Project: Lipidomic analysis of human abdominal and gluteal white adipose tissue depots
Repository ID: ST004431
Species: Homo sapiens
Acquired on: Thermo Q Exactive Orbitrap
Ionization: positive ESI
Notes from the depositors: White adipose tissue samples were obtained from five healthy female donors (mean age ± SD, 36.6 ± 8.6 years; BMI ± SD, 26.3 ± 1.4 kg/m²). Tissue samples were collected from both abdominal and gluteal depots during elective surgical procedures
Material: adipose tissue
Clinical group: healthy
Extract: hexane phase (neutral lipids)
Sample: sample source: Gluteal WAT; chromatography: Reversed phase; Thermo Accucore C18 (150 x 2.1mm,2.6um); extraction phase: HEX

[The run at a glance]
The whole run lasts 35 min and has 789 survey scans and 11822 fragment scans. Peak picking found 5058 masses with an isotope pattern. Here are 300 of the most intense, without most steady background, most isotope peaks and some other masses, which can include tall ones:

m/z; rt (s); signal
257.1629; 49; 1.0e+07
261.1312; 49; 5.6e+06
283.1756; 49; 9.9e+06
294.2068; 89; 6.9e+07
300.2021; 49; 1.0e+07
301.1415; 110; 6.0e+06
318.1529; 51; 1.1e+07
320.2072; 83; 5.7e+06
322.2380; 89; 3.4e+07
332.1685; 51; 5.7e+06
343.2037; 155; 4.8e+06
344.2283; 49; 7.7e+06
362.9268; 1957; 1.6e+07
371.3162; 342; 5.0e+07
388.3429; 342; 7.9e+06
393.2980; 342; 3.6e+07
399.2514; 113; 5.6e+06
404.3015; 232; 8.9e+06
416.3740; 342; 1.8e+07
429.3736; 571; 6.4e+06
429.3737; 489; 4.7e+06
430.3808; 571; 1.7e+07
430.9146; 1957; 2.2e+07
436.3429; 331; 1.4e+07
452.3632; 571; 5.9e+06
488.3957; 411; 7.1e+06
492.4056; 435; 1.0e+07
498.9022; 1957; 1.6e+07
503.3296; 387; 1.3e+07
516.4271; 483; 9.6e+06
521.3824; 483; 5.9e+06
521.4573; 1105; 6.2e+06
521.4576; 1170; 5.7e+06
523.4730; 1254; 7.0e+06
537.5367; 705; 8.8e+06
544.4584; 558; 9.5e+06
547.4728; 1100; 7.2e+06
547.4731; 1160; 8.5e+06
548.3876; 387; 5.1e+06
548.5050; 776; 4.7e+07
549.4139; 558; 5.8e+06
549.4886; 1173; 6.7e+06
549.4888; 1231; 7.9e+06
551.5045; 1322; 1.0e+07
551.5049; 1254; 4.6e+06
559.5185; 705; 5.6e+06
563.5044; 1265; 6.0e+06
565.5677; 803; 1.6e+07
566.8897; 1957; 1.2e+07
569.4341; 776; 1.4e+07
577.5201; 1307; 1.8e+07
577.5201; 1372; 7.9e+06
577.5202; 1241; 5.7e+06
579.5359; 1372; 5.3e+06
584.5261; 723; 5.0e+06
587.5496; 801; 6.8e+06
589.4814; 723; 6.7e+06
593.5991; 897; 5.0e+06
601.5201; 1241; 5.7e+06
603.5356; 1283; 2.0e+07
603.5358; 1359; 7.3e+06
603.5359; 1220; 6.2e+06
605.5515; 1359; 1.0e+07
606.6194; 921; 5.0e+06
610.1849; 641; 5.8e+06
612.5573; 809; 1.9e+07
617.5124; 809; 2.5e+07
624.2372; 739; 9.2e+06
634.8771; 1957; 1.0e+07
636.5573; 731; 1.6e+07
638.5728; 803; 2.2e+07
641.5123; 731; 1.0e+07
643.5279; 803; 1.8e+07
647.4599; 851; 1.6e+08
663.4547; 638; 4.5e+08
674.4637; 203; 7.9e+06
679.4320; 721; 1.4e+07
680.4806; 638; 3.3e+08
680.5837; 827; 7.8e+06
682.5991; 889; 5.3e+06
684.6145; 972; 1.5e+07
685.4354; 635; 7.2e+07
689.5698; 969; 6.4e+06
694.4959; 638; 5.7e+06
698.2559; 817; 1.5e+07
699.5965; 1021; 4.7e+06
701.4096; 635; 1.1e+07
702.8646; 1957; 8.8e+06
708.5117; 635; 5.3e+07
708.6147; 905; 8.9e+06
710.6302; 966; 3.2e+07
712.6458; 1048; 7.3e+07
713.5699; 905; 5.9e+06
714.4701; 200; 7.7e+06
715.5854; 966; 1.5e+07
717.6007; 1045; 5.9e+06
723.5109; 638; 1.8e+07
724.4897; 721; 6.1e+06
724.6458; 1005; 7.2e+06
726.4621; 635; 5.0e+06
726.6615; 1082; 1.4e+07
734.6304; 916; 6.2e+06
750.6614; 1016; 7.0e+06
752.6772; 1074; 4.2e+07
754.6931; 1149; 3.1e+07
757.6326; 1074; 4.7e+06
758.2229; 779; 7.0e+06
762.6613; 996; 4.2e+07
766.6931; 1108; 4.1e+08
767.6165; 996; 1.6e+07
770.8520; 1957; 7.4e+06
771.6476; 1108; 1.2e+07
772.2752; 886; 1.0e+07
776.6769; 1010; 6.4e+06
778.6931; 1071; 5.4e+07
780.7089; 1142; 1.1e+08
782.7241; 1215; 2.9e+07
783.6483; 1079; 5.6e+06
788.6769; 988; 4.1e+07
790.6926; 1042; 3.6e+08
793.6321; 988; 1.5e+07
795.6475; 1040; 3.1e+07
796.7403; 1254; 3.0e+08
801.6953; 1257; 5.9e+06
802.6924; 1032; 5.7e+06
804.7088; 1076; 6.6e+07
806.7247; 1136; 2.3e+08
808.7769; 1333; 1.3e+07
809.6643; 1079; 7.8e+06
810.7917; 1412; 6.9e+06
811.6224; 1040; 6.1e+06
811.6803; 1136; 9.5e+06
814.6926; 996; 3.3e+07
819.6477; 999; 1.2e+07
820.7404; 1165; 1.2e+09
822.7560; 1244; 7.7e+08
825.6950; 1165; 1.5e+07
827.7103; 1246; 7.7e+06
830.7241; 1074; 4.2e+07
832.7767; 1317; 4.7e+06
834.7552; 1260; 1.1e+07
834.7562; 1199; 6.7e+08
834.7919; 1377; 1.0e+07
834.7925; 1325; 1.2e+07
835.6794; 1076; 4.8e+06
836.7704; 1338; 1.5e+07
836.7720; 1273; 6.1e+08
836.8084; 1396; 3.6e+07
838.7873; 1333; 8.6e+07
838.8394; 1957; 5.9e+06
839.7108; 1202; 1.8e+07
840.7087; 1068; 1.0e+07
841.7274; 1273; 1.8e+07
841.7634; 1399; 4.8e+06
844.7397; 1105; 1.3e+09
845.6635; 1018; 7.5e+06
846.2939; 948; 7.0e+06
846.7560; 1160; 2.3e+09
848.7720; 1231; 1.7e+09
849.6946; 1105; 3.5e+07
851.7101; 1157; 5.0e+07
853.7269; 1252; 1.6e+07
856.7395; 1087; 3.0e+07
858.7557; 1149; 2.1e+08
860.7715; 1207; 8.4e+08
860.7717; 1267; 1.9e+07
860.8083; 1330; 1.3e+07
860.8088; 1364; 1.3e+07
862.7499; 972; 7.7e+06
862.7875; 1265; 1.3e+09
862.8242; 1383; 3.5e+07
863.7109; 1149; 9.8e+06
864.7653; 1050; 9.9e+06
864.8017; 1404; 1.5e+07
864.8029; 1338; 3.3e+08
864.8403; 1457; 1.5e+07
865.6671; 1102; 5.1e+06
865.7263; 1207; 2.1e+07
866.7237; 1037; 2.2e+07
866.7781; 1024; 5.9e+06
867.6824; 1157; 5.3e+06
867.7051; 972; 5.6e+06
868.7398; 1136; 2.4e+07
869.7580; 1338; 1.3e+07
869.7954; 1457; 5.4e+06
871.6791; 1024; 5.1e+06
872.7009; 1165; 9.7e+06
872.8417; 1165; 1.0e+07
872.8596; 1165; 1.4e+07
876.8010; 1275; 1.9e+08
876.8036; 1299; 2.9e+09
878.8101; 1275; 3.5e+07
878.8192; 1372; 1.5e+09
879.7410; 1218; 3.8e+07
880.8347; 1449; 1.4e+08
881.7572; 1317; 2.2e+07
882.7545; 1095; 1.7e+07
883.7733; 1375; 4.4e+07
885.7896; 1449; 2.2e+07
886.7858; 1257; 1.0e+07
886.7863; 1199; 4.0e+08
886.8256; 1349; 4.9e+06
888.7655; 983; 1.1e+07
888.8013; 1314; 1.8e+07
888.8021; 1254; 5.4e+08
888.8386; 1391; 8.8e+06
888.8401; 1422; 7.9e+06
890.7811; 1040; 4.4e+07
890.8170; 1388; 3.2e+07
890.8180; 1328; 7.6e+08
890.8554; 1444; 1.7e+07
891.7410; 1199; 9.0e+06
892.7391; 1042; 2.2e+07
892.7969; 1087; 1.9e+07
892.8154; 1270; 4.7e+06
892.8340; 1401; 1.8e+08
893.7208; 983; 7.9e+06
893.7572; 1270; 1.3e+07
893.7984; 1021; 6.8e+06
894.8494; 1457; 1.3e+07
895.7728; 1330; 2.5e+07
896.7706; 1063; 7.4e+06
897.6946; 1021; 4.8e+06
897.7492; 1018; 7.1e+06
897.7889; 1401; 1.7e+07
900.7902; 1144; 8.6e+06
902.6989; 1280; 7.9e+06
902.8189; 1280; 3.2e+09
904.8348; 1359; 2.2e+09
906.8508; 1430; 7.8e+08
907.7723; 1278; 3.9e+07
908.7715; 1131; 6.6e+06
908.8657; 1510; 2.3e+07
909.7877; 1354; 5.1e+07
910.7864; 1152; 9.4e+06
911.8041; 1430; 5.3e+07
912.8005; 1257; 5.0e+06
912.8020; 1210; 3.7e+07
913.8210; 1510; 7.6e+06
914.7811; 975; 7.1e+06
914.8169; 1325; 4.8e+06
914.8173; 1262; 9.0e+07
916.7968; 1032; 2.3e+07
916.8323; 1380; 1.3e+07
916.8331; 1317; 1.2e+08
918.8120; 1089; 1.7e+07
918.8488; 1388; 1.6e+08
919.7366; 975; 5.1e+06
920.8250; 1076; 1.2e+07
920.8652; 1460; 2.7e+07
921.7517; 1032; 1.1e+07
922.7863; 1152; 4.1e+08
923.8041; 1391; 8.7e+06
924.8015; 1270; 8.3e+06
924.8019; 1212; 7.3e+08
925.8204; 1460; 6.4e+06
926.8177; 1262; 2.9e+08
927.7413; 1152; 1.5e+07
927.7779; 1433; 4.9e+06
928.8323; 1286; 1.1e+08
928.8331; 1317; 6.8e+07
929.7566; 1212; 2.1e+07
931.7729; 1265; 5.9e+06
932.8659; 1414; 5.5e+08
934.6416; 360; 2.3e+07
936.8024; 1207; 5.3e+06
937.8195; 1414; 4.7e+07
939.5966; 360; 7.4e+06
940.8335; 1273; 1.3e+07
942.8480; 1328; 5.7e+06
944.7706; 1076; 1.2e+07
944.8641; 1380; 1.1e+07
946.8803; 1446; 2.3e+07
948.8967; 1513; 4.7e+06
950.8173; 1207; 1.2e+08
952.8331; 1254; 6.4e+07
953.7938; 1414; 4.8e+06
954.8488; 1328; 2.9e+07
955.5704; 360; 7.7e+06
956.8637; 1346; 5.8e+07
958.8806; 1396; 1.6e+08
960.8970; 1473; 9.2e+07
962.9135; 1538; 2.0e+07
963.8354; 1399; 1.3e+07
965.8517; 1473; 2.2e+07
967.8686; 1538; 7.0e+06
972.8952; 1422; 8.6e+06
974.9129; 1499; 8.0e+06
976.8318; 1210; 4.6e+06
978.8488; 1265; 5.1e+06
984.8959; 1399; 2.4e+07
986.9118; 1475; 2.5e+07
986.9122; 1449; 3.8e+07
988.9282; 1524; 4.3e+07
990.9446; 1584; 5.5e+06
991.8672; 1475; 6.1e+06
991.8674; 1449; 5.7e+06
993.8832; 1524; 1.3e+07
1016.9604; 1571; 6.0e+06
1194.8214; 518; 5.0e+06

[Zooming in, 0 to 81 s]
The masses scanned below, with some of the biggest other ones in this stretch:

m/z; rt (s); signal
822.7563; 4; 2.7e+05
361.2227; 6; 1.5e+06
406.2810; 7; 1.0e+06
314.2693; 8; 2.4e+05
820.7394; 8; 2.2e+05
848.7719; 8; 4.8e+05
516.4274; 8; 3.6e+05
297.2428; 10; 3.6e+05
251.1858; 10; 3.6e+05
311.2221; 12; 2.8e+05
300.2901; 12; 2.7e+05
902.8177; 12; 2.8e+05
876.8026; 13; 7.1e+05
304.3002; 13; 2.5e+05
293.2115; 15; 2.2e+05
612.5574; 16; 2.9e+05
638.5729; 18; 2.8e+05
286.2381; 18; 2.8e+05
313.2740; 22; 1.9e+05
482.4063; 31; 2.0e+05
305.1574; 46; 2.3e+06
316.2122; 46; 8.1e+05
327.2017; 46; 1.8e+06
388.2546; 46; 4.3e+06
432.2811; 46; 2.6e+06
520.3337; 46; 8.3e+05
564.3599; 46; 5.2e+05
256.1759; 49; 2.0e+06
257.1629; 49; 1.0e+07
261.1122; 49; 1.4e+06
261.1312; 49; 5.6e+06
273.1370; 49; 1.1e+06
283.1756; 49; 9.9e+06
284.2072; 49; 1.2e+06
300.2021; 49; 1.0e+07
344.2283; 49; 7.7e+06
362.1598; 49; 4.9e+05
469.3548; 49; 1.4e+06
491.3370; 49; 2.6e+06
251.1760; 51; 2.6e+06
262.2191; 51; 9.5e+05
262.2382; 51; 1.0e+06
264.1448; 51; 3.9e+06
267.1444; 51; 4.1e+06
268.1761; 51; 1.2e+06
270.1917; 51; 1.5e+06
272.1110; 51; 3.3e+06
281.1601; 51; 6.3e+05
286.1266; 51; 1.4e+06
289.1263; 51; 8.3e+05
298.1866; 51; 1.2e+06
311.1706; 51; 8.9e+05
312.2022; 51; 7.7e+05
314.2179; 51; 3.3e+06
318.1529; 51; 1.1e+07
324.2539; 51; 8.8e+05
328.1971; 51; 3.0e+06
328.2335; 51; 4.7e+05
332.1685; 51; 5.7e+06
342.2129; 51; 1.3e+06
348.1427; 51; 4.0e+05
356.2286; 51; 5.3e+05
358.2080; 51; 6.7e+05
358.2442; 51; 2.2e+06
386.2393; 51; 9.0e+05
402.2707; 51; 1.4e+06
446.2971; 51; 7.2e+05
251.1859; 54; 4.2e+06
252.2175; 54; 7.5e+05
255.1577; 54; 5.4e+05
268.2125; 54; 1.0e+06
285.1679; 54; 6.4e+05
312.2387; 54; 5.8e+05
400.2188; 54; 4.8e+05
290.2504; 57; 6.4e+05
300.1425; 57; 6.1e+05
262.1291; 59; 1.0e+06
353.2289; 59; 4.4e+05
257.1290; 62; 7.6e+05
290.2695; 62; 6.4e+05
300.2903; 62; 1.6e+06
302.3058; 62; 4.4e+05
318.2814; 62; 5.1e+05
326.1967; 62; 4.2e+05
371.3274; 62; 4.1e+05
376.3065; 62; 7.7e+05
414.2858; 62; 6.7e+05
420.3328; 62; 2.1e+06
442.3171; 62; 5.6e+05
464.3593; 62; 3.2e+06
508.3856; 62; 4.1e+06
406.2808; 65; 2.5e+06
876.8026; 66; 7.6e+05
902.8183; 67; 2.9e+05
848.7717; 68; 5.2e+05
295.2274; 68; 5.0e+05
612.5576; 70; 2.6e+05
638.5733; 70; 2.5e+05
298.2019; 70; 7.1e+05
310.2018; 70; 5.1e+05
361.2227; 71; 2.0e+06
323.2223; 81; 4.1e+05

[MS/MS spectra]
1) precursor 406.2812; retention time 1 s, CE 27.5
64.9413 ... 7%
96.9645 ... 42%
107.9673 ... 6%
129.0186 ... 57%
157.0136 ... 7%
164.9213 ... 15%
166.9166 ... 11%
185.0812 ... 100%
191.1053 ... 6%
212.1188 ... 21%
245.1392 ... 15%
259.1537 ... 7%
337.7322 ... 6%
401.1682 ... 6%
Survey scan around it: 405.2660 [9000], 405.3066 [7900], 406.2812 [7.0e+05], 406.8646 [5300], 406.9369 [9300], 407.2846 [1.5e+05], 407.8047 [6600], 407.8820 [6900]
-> C20H40NO7+; most likely C20H36O7 as [M+NH4]+. No structure assigned.
Chance of each structure for C20H36O7 [M+NH4]+:
- CCCCCCOC(=O)C(O)(CC(=O)OCCCC)CC(=O)OCCCC (20%)
- CCCCCCOC(=O)CC(O)(CC(=O)OCCCC)C(=O)OCCCC (in silico) (12%)
- something else (68%)

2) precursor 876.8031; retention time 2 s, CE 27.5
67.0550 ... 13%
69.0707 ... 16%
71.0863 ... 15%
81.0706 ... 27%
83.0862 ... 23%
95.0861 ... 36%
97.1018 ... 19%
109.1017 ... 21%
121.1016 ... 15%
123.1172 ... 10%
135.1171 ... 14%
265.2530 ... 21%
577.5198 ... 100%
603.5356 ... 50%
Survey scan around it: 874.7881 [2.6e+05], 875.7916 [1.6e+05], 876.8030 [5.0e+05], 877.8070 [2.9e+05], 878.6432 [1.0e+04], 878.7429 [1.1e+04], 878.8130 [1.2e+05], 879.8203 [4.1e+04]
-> triacylglycerol; TG 52:2; C55H102O6; [M+NH4]+.

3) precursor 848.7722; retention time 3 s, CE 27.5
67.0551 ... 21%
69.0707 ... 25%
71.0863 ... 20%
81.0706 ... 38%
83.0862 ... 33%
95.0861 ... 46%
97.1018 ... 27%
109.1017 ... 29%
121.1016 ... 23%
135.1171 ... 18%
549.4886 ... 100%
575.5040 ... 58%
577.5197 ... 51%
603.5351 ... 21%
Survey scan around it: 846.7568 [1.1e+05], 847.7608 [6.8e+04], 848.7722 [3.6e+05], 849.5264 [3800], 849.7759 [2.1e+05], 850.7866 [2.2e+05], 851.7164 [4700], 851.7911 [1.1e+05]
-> Lipid: TG 50:2 (C53H98O6, [M+NH4]+).

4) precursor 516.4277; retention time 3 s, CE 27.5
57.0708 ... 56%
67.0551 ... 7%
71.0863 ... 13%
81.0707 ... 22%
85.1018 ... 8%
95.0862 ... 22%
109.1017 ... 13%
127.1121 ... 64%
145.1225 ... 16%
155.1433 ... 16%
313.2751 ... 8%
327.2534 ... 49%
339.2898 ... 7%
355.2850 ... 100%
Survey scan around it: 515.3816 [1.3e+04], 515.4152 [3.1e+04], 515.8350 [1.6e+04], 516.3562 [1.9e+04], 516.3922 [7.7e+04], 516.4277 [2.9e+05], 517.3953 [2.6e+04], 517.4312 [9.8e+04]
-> C29H58NO6+; most likely C29H54O6 as [M+NH4]+. No structure assigned. Likely class: Glycerolipids.

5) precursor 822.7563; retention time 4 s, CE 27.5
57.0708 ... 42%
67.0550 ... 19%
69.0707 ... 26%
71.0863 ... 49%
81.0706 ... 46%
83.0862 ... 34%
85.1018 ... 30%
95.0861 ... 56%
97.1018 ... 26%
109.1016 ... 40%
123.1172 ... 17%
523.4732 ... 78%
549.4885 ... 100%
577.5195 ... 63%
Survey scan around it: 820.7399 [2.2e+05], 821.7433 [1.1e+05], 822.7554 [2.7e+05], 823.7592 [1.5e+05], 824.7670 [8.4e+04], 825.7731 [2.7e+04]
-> Lipid: TG 48:1 (C51H96O6, [M+NH4]+).

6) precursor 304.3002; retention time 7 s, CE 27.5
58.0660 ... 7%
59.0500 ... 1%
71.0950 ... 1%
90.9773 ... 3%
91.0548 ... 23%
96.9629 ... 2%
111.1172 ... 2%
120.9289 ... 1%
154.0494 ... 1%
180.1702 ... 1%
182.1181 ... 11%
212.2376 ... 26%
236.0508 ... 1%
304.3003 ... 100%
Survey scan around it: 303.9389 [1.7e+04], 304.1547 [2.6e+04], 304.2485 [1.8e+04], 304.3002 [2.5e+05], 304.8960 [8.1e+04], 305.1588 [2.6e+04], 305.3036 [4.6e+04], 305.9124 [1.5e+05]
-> Benzododecinium, CCCCCCCCCCCC[N+](C)(C)Cc1ccccc1 or a close isomer (C21H38N, [M]+). Likely class: Benzene and substituted derivatives.

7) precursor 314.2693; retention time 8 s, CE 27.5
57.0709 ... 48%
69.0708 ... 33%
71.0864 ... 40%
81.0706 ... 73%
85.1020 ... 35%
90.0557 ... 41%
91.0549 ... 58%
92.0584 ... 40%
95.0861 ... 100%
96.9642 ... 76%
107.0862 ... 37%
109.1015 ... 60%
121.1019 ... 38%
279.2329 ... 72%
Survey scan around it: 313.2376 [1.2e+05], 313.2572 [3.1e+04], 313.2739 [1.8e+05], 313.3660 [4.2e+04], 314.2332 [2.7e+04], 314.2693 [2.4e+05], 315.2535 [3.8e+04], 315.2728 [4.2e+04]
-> The ion is C18H36NO3+.

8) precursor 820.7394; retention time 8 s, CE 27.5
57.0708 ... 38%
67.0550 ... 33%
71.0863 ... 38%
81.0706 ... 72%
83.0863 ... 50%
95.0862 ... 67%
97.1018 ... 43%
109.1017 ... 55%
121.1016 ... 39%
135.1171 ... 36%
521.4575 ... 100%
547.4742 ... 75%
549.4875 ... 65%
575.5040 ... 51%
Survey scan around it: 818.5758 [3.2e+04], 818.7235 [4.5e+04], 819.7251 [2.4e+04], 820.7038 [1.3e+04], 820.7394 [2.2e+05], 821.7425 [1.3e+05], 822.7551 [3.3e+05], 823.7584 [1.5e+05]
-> Lipid: TG 48:2 (C51H94O6, [M+NH4]+).

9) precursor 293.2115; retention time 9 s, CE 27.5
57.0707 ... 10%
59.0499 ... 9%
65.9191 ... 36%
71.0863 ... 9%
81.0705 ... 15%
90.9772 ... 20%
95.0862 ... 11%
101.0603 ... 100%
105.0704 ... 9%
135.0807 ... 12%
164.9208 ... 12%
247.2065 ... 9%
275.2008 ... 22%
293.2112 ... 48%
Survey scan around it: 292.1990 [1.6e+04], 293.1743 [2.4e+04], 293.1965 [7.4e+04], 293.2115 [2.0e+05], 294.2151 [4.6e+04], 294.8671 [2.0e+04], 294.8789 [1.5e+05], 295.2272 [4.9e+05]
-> The ion is C18H29O3+.

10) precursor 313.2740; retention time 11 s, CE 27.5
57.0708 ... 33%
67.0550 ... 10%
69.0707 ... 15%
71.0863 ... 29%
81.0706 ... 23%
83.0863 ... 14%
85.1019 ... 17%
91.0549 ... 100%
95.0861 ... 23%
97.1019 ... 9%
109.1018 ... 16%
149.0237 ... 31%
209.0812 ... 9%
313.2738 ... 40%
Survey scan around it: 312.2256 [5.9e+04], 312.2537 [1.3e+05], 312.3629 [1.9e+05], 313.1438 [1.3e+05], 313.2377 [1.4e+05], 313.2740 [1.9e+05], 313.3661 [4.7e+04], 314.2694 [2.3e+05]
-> The ion is C19H37O3+. Possibly formed in the source.

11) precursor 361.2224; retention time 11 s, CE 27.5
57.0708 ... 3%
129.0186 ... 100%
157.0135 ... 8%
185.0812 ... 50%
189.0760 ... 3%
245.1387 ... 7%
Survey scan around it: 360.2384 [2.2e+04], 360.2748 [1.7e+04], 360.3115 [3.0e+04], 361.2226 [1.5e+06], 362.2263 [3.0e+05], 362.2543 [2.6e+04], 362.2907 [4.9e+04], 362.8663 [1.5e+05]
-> C18H32O7, seen as [M+H]+. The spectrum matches Tributyl citrate, CCCCOC(=O)CC(O)(CC(=O)OCCCC)C(=O)OCCCC (MSI level 2).

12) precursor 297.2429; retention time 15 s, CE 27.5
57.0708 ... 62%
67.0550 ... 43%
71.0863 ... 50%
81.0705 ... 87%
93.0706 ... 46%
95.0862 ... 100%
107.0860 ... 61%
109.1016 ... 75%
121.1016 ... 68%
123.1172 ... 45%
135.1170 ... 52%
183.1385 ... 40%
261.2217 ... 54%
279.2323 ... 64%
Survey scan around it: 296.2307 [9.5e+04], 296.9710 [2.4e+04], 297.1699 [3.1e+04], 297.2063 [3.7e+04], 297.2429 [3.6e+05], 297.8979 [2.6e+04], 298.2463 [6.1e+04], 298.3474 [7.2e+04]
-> The ion is C18H33O3+.

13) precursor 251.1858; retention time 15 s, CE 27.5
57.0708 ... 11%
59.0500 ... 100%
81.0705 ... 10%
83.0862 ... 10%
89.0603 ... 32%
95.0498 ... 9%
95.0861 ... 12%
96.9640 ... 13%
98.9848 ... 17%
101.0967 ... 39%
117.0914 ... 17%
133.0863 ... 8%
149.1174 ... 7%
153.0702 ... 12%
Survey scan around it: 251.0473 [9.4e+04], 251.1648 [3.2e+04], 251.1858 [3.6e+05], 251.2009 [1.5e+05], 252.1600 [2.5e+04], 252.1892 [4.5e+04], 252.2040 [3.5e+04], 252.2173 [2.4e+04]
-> C12H27O5+; most likely C12H26O5 as [M+H]+. No structure assigned.

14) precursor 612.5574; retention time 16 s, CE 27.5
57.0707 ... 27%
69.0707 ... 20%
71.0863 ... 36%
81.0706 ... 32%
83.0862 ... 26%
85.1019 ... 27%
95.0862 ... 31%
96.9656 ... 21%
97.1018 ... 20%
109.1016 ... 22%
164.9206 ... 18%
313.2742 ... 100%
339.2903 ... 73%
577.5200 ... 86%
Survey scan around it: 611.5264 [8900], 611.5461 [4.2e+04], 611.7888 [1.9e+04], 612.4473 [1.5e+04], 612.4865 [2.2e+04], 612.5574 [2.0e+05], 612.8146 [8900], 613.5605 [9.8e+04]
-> [M+NH4]+ of DG 16:0_18:1, C37H70O5 (rule-based lipid annotation).

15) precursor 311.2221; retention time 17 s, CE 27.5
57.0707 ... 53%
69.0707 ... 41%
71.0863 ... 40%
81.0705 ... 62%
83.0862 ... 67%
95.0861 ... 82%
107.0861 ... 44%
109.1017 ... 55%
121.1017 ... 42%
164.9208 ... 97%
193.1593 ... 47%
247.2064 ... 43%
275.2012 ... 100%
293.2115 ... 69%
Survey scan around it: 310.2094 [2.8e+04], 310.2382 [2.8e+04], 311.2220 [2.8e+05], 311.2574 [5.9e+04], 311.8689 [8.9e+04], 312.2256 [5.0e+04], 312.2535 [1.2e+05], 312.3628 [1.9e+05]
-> The ion is C18H31O4+.

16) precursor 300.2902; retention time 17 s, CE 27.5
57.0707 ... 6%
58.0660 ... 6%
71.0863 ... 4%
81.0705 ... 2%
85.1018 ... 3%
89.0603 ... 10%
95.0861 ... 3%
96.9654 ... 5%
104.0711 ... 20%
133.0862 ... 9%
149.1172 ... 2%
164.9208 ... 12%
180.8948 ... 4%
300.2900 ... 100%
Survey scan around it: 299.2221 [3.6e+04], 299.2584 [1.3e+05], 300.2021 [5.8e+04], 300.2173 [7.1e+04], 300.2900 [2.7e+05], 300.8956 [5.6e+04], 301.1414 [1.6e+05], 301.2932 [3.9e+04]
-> The ion is C18H38NO2+.

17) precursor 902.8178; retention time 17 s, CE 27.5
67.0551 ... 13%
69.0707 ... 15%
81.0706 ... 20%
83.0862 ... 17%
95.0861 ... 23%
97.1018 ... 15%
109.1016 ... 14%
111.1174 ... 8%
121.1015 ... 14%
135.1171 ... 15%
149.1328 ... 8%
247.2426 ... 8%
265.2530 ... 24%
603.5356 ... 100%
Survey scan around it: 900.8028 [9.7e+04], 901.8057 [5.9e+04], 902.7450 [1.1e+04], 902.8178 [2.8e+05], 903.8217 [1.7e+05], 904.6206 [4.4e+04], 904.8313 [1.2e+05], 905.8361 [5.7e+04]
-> Lipid: TG 54:3 (C57H104O6, [M+NH4]+).

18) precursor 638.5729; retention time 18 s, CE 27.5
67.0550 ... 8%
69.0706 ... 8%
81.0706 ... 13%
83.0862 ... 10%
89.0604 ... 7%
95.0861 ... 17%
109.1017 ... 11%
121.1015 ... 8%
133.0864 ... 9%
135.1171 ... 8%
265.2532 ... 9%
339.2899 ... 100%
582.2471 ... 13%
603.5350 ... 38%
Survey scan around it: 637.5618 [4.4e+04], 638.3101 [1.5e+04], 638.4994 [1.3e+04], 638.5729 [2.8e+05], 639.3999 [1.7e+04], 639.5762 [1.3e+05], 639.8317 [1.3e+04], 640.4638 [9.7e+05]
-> Level 3: DG 18:1_18:1 | C39H72O5 | [M+NH4]+. Chain lengths come from the fragments; sn-positions and double-bond positions are open.

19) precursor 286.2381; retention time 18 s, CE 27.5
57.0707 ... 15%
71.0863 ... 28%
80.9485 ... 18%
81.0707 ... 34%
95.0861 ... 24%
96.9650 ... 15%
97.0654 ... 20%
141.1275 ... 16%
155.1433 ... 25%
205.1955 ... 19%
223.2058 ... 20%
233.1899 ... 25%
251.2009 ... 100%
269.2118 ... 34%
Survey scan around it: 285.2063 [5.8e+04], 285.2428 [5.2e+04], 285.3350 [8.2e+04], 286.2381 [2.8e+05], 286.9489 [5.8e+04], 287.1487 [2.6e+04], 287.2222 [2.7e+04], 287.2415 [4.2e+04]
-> C16H32NO3+; most likely C16H28O3 as [M+NH4]+. No structure assigned.

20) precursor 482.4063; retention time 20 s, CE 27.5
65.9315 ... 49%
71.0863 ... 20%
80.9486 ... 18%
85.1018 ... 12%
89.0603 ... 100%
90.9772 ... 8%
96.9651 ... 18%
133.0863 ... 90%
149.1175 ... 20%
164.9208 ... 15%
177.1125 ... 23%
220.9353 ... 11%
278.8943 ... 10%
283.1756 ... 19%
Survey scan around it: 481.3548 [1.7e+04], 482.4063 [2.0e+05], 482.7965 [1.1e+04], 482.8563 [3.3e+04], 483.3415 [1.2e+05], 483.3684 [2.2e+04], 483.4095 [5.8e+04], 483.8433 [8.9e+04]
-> C25H56NO7+; most likely C25H52O7 as [M+NH4]+. No structure assigned.
Chance of each structure for C25H52O7 [M+NH4]+:
- CCCCCCCCCCCCCOCCOCCOCCOCCOCCOCCO (24%)
- CCCCCCCCCCCC(C)OCCOCCOCCOCCOCCOCCO (in silico) (5%)
- something else (71%)

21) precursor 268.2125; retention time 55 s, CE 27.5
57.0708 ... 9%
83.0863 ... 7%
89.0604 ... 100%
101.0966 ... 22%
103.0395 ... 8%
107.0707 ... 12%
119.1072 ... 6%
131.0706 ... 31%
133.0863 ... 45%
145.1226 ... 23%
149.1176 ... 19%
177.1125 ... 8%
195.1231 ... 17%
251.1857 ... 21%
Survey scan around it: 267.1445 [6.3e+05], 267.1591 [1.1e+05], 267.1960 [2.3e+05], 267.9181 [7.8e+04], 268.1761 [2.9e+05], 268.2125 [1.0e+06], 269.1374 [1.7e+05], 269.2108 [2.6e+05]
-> [M+NH4]+ of C12H26O5, probably Tetraethyleneglycol monobutyl ether, CCCCOCCOCCOCCOCCO. Likely class: Organooxygen compounds.
Chance of each structure for C12H26O5 [M+NH4]+:
- Tetraethyleneglycol monobutyl ether, CCCCOCCOCCOCCOCCO (87%)
- something else (13%)

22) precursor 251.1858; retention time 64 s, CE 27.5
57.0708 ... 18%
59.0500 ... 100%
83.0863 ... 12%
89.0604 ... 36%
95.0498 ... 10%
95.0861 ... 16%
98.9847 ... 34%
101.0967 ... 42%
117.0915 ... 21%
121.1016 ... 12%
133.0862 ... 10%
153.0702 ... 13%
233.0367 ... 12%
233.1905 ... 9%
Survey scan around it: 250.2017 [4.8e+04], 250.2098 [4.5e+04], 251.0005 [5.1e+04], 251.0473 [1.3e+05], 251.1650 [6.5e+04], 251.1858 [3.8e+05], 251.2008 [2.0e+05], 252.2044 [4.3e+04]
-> Appears at about the same time as scan 21, and together they fit one molecule, C12H26O5, as [M+NH4]+ there and [M+H]+ here. So this ion is probably C12H27O5+.

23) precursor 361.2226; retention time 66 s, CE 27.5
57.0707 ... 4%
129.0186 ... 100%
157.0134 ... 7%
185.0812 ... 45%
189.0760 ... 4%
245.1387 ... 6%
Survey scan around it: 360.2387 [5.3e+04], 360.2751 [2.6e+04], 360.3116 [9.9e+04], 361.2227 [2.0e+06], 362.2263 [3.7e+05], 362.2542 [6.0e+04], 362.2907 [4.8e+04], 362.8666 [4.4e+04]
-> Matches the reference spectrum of Tributyl citrate. Formula C18H32O7, ion [M+H]+, structure CCCCOC(=O)CC(O)(CC(=O)OCCCC)C(=O)OCCCC.

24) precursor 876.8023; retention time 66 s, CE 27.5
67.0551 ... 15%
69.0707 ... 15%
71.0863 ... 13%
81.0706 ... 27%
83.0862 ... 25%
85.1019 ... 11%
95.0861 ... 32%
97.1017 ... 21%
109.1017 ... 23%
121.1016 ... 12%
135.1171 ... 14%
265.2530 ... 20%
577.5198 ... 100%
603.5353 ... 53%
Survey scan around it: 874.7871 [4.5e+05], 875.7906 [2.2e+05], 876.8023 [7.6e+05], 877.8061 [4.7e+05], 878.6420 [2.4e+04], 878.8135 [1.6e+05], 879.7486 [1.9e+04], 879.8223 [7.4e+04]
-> triacylglycerol; TG 52:2; C55H102O6; [M+NH4]+.

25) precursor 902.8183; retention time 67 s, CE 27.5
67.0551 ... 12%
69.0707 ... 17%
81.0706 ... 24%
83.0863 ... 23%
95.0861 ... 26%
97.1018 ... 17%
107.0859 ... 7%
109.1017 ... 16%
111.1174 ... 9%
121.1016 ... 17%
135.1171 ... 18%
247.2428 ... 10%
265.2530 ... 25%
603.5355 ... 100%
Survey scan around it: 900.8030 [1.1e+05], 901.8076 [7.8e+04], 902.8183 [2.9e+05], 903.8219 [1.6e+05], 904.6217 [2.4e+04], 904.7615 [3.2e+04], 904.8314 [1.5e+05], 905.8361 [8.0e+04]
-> triacylglycerol; TG 54:3; C57H104O6; [M+NH4]+.

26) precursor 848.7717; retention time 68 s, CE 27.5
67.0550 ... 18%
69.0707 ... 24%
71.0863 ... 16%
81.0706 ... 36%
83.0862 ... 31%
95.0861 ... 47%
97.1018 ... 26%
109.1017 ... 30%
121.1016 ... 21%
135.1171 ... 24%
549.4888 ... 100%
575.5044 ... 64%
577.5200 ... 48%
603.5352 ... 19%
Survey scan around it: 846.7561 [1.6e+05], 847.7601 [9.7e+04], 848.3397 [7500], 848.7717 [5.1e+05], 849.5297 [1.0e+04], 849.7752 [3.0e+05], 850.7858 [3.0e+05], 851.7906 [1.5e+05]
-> Level 3: TG 50:2 | C53H98O6 | [M+NH4]+. Only the total of carbons and double bonds is known.

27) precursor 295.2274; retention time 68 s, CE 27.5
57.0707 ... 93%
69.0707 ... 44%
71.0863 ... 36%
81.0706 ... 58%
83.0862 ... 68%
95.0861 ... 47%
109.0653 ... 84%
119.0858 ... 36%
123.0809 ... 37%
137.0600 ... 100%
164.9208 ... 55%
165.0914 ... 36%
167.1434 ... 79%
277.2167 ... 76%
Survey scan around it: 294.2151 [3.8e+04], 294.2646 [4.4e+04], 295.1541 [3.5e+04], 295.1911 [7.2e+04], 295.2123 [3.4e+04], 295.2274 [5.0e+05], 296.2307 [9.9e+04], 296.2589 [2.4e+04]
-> The ion is C18H31O3+.

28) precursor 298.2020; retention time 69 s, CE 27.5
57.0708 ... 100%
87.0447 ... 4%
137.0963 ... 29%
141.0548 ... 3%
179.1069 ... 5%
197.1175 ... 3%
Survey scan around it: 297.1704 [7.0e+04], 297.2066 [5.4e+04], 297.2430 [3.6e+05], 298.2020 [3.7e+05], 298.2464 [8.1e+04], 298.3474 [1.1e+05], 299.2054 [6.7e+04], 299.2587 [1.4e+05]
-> C16H28NO4+; most likely C16H24O4 as [M+NH4]+. No structure assigned.

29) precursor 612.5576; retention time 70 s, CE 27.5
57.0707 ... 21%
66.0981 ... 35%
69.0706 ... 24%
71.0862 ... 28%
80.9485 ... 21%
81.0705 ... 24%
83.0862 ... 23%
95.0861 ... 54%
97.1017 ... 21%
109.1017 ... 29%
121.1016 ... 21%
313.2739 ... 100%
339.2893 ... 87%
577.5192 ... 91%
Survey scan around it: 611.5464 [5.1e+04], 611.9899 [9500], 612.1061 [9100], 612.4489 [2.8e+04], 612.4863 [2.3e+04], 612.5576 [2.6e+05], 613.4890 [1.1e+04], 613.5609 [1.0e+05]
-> DG 16:0_18:1, C37H70O5, [M+NH4]+; diacylglycerol by its class-specific fragments. Chain lengths come from the fragments; sn-positions and double-bond positions are open.

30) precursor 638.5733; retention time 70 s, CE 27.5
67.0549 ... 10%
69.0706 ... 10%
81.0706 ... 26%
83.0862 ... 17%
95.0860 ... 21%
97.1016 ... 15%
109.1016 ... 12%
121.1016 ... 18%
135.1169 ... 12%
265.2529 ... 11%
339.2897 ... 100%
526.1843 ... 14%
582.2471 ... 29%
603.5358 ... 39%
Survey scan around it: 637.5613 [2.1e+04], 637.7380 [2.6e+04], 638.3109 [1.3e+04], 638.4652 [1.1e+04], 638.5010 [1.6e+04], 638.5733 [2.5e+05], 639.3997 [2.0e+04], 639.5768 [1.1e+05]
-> Level 3: DG 18:1_18:1 | C39H72O5 | [M+NH4]+.

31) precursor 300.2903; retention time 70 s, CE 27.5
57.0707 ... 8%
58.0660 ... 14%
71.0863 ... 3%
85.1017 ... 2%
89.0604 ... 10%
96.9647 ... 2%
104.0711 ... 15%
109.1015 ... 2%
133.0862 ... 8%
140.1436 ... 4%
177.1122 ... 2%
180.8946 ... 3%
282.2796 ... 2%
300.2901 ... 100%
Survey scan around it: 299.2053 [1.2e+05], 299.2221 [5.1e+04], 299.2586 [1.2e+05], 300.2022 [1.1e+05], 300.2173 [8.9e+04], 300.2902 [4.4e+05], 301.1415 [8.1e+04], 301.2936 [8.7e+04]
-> The ion is C18H38NO2+.

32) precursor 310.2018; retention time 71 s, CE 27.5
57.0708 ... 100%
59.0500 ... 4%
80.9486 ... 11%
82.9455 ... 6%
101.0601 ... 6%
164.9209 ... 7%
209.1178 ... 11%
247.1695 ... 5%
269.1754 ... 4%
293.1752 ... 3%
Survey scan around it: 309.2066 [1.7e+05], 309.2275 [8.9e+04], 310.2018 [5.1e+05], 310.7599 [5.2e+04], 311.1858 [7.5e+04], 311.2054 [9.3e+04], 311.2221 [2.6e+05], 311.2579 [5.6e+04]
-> C17H28NO4+; most likely C17H24O4 as [M+NH4]+. No structure assigned.

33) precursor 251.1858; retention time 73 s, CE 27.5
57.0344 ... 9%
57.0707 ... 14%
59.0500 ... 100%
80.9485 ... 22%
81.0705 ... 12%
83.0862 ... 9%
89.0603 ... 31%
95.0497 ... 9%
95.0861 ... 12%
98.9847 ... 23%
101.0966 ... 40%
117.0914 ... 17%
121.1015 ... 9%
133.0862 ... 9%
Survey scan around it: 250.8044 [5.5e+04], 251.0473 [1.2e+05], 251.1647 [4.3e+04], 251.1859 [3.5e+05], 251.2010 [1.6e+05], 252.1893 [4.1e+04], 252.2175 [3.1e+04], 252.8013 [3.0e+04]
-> This mass peaks at the same time as that of scan 21, and together they fit one molecule, C12H26O5, as [M+NH4]+ there and [M+H]+ here. The ion is then C12H27O5+.

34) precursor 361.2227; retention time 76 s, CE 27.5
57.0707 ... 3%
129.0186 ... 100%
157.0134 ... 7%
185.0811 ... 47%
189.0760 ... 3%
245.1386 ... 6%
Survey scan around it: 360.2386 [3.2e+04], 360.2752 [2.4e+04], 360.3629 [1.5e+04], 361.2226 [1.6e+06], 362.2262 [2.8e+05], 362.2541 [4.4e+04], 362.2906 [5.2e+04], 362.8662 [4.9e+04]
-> Putatively Tributyl citrate (C18H32O7, [M+H]+): CCCCOC(=O)CC(O)(CC(=O)OCCCC)C(=O)OCCCC

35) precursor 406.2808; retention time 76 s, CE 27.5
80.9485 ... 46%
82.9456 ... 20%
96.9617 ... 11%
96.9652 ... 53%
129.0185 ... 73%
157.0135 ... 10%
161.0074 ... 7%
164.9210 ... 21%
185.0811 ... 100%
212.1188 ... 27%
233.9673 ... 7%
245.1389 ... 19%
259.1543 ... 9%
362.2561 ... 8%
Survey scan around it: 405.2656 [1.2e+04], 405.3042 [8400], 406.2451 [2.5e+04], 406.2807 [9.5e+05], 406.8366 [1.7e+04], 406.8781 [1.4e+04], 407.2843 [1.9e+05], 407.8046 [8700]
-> C20H40NO7+; most likely C20H36O7 as [M+NH4]+. No structure assigned. Likely class: Carboxylic acids and derivatives.
Chance of each structure for C20H36O7 [M+NH4]+:
- CCCCCCOC(=O)C(O)(CC(=O)OCCCC)CC(=O)OCCCC (20%)
- CCCCCCOC(=O)CC(O)(CC(=O)OCCCC)C(=O)OCCCC (in silico) (12%)
- something else (68%)

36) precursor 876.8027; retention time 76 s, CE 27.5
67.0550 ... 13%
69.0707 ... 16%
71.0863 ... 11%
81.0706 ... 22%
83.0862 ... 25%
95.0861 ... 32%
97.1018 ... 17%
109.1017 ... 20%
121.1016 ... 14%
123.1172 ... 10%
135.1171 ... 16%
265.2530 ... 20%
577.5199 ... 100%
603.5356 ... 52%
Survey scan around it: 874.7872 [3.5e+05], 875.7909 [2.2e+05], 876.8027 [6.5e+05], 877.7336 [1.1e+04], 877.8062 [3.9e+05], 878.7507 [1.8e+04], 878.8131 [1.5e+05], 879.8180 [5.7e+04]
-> [M+NH4]+ of TG 52:2, C55H102O6 (rule-based lipid annotation). Only the total of carbons and double bonds is known.

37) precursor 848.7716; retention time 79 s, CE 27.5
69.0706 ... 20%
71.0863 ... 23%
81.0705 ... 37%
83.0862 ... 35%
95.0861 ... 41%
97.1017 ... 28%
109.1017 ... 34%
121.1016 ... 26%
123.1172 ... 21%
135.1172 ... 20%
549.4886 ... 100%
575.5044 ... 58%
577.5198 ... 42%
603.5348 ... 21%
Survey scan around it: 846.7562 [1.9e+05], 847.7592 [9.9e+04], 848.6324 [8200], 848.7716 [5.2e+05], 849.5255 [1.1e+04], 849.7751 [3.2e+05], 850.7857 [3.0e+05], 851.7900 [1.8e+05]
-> triacylglycerol; TG 50:2; C53H98O6; [M+NH4]+. Sum composition; the individual chains are not resolved.

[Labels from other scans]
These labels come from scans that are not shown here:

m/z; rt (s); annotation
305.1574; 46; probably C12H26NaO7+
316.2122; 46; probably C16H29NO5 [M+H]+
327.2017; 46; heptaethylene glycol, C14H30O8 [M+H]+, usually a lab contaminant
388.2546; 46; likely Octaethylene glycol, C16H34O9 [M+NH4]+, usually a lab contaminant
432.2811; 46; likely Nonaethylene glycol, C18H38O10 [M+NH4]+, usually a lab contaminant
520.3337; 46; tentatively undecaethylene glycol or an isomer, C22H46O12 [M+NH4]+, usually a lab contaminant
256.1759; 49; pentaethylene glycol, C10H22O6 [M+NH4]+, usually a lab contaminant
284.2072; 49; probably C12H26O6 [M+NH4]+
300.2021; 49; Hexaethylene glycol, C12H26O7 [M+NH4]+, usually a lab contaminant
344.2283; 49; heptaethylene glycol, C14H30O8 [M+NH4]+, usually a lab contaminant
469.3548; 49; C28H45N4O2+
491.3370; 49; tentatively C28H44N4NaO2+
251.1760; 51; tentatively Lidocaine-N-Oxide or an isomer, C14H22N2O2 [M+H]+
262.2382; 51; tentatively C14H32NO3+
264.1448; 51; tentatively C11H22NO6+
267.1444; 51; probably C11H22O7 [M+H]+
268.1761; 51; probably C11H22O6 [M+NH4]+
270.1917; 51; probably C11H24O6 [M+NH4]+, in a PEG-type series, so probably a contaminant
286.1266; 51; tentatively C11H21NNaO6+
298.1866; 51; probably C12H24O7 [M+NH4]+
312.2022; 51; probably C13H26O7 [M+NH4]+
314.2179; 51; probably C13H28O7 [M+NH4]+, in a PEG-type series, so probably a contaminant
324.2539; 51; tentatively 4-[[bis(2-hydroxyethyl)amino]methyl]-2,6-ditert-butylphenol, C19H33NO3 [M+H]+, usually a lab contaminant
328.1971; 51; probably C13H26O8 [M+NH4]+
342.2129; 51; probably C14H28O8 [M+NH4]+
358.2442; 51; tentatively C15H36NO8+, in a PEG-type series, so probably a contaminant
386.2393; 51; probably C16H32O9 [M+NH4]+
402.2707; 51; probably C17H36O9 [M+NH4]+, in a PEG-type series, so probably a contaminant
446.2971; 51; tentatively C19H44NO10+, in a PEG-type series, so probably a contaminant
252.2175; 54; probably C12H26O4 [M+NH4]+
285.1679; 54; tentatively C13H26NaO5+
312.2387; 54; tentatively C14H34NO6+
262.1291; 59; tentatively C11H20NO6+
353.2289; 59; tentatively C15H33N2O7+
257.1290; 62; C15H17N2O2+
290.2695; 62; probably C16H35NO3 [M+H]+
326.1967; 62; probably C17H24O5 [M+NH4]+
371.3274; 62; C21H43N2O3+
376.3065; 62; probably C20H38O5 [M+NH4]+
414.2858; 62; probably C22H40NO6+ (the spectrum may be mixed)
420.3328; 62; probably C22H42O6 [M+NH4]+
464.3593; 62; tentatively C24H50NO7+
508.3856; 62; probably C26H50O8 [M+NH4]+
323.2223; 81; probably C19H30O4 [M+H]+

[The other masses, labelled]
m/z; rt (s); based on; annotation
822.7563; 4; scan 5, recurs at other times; TG 48:1, C51H96O6 [M+NH4]+ (perhaps background, or a peak's tail)
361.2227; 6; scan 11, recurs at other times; putatively Tributyl citrate, C18H32O7 [M+H]+, usually a lab contaminant (perhaps background, or a peak's tail)
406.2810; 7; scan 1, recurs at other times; probably C20H36O7 [M+NH4]+ (perhaps background, or a peak's tail)
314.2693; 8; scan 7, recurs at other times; C18H36NO3+ (perhaps background, or a peak's tail)
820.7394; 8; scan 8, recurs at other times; TG 48:2, C51H94O6 [M+NH4]+ (perhaps background, or a peak's tail)
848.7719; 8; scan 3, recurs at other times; TG 50:2, C53H98O6 [M+NH4]+ (perhaps background, or a peak's tail)
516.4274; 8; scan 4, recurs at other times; probably C29H54O6 [M+NH4]+ (perhaps background, or a peak's tail)
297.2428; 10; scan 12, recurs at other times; C18H33O3+ (perhaps background, or a peak's tail)
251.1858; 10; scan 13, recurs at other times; probably C12H26O5 [M+H]+ (perhaps background, or a peak's tail)
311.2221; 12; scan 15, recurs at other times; C18H31O4+ (perhaps background, or a peak's tail)
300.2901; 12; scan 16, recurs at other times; C18H38NO2+ (perhaps background, or a peak's tail)
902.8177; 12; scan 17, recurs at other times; TG 54:3, C57H104O6 [M+NH4]+ (perhaps background, or a peak's tail)
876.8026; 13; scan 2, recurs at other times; TG 52:2, C55H102O6 [M+NH4]+ (perhaps background, or a peak's tail)
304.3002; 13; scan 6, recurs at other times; Benzododecinium or an isomer, C21H38N [M]+, usually a lab contaminant (perhaps background, or a peak's tail)
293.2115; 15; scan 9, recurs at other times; C18H29O3+ (perhaps background, or a peak's tail)
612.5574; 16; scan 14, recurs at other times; DG 16:0_18:1, C37H70O5 [M+NH4]+ (perhaps background, or a peak's tail)
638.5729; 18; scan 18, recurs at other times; DG 18:1_18:1, C39H72O5 [M+NH4]+ (perhaps background, or a peak's tail)
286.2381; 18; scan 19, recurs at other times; probably C16H28O3 [M+NH4]+ (perhaps background, or a peak's tail)
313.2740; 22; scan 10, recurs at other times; C19H37O3+ (perhaps background, or a peak's tail)
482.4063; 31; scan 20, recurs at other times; probably C25H52O7 [M+NH4]+ (perhaps background, or a peak's tail)
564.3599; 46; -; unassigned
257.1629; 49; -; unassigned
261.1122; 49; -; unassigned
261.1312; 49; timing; probably [M+Na]+ of the molecule that gives 256.1759 (pentaethylene glycol), usually a lab contaminant
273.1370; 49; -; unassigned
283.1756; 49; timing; probably [M+H]+ of the molecule that gives 300.2021 (Hexaethylene glycol), usually a lab contaminant
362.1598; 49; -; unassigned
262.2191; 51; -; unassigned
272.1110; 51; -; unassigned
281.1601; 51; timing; probably [M+H]+ of the molecule that gives 298.1866 (C12H24O7)
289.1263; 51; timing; probably [M+Na]+ of the molecule that gives 267.1444 (C11H22O7)
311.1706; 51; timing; probably [M+H]+ of the molecule that gives 328.1971 (C13H26O8)
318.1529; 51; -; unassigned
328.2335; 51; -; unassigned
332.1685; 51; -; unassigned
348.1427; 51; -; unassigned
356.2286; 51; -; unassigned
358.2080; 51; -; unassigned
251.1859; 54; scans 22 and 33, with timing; probably [M+H]+ of the molecule that gives 268.2125 (likely Tetraethyleneglycol monobutyl ether), usually a lab contaminant
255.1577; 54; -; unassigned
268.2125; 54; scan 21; likely Tetraethyleneglycol monobutyl ether, C12H26O5 [M+NH4]+, usually a lab contaminant
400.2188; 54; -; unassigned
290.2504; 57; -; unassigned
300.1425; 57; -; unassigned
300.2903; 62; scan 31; C18H38NO2+
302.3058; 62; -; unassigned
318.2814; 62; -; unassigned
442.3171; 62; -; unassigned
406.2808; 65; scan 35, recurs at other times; probably C20H36O7 [M+NH4]+ (perhaps background, or a peak's tail)
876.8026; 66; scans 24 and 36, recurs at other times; TG 52:2, C55H102O6 [M+NH4]+ (perhaps background, or a peak's tail)
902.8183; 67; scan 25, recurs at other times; TG 54:3, C57H104O6 [M+NH4]+ (perhaps background, or a peak's tail)
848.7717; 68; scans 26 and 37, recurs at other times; TG 50:2, C53H98O6 [M+NH4]+ (perhaps background, or a peak's tail)
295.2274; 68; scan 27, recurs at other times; C18H31O3+ (perhaps background, or a peak's tail)
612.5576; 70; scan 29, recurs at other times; DG 16:0_18:1, C37H70O5 [M+NH4]+ (perhaps background, or a peak's tail)
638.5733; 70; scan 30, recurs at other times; DG 18:1_18:1, C39H72O5 [M+NH4]+ (perhaps background, or a peak's tail)
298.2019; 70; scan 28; probably C16H24O4 [M+NH4]+
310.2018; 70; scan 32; probably C17H24O4 [M+NH4]+
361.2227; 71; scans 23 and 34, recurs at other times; putatively Tributyl citrate, C18H32O7 [M+H]+, usually a lab contaminant (perhaps background, or a peak's tail)

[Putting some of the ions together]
- At 49 s, 2 masses probably come from one molecule, Hexaethylene glycol (C12H26O7), usually a lab contaminant: 300.2021 [M+NH4]+ and 283.1756 [M+H]+.
- At 49 s, 2 masses probably come from one molecule, pentaethylene glycol (C10H22O6), usually a lab contaminant: 256.1759 [M+NH4]+ and 261.1312 [M+Na]+.
- At 51 s, 2 masses probably come from one molecule, C11H22O7: 267.1444 [M+H]+ and 289.1263 [M+Na]+.
- At 51 s, 2 masses probably come from one molecule, C13H26O8: 328.1971 [M+NH4]+ and 311.1706 [M+H]+.
- At 51 s, 2 masses probably come from one molecule, C12H24O7: 298.1866 [M+NH4]+ and 281.1601 [M+H]+.
- At 54 s, 2 masses probably come from one molecule, likely Tetraethyleneglycol monobutyl ether (C12H26O5), usually a lab contaminant: 268.2125 [M+NH4]+ and 251.1859 [M+H]+.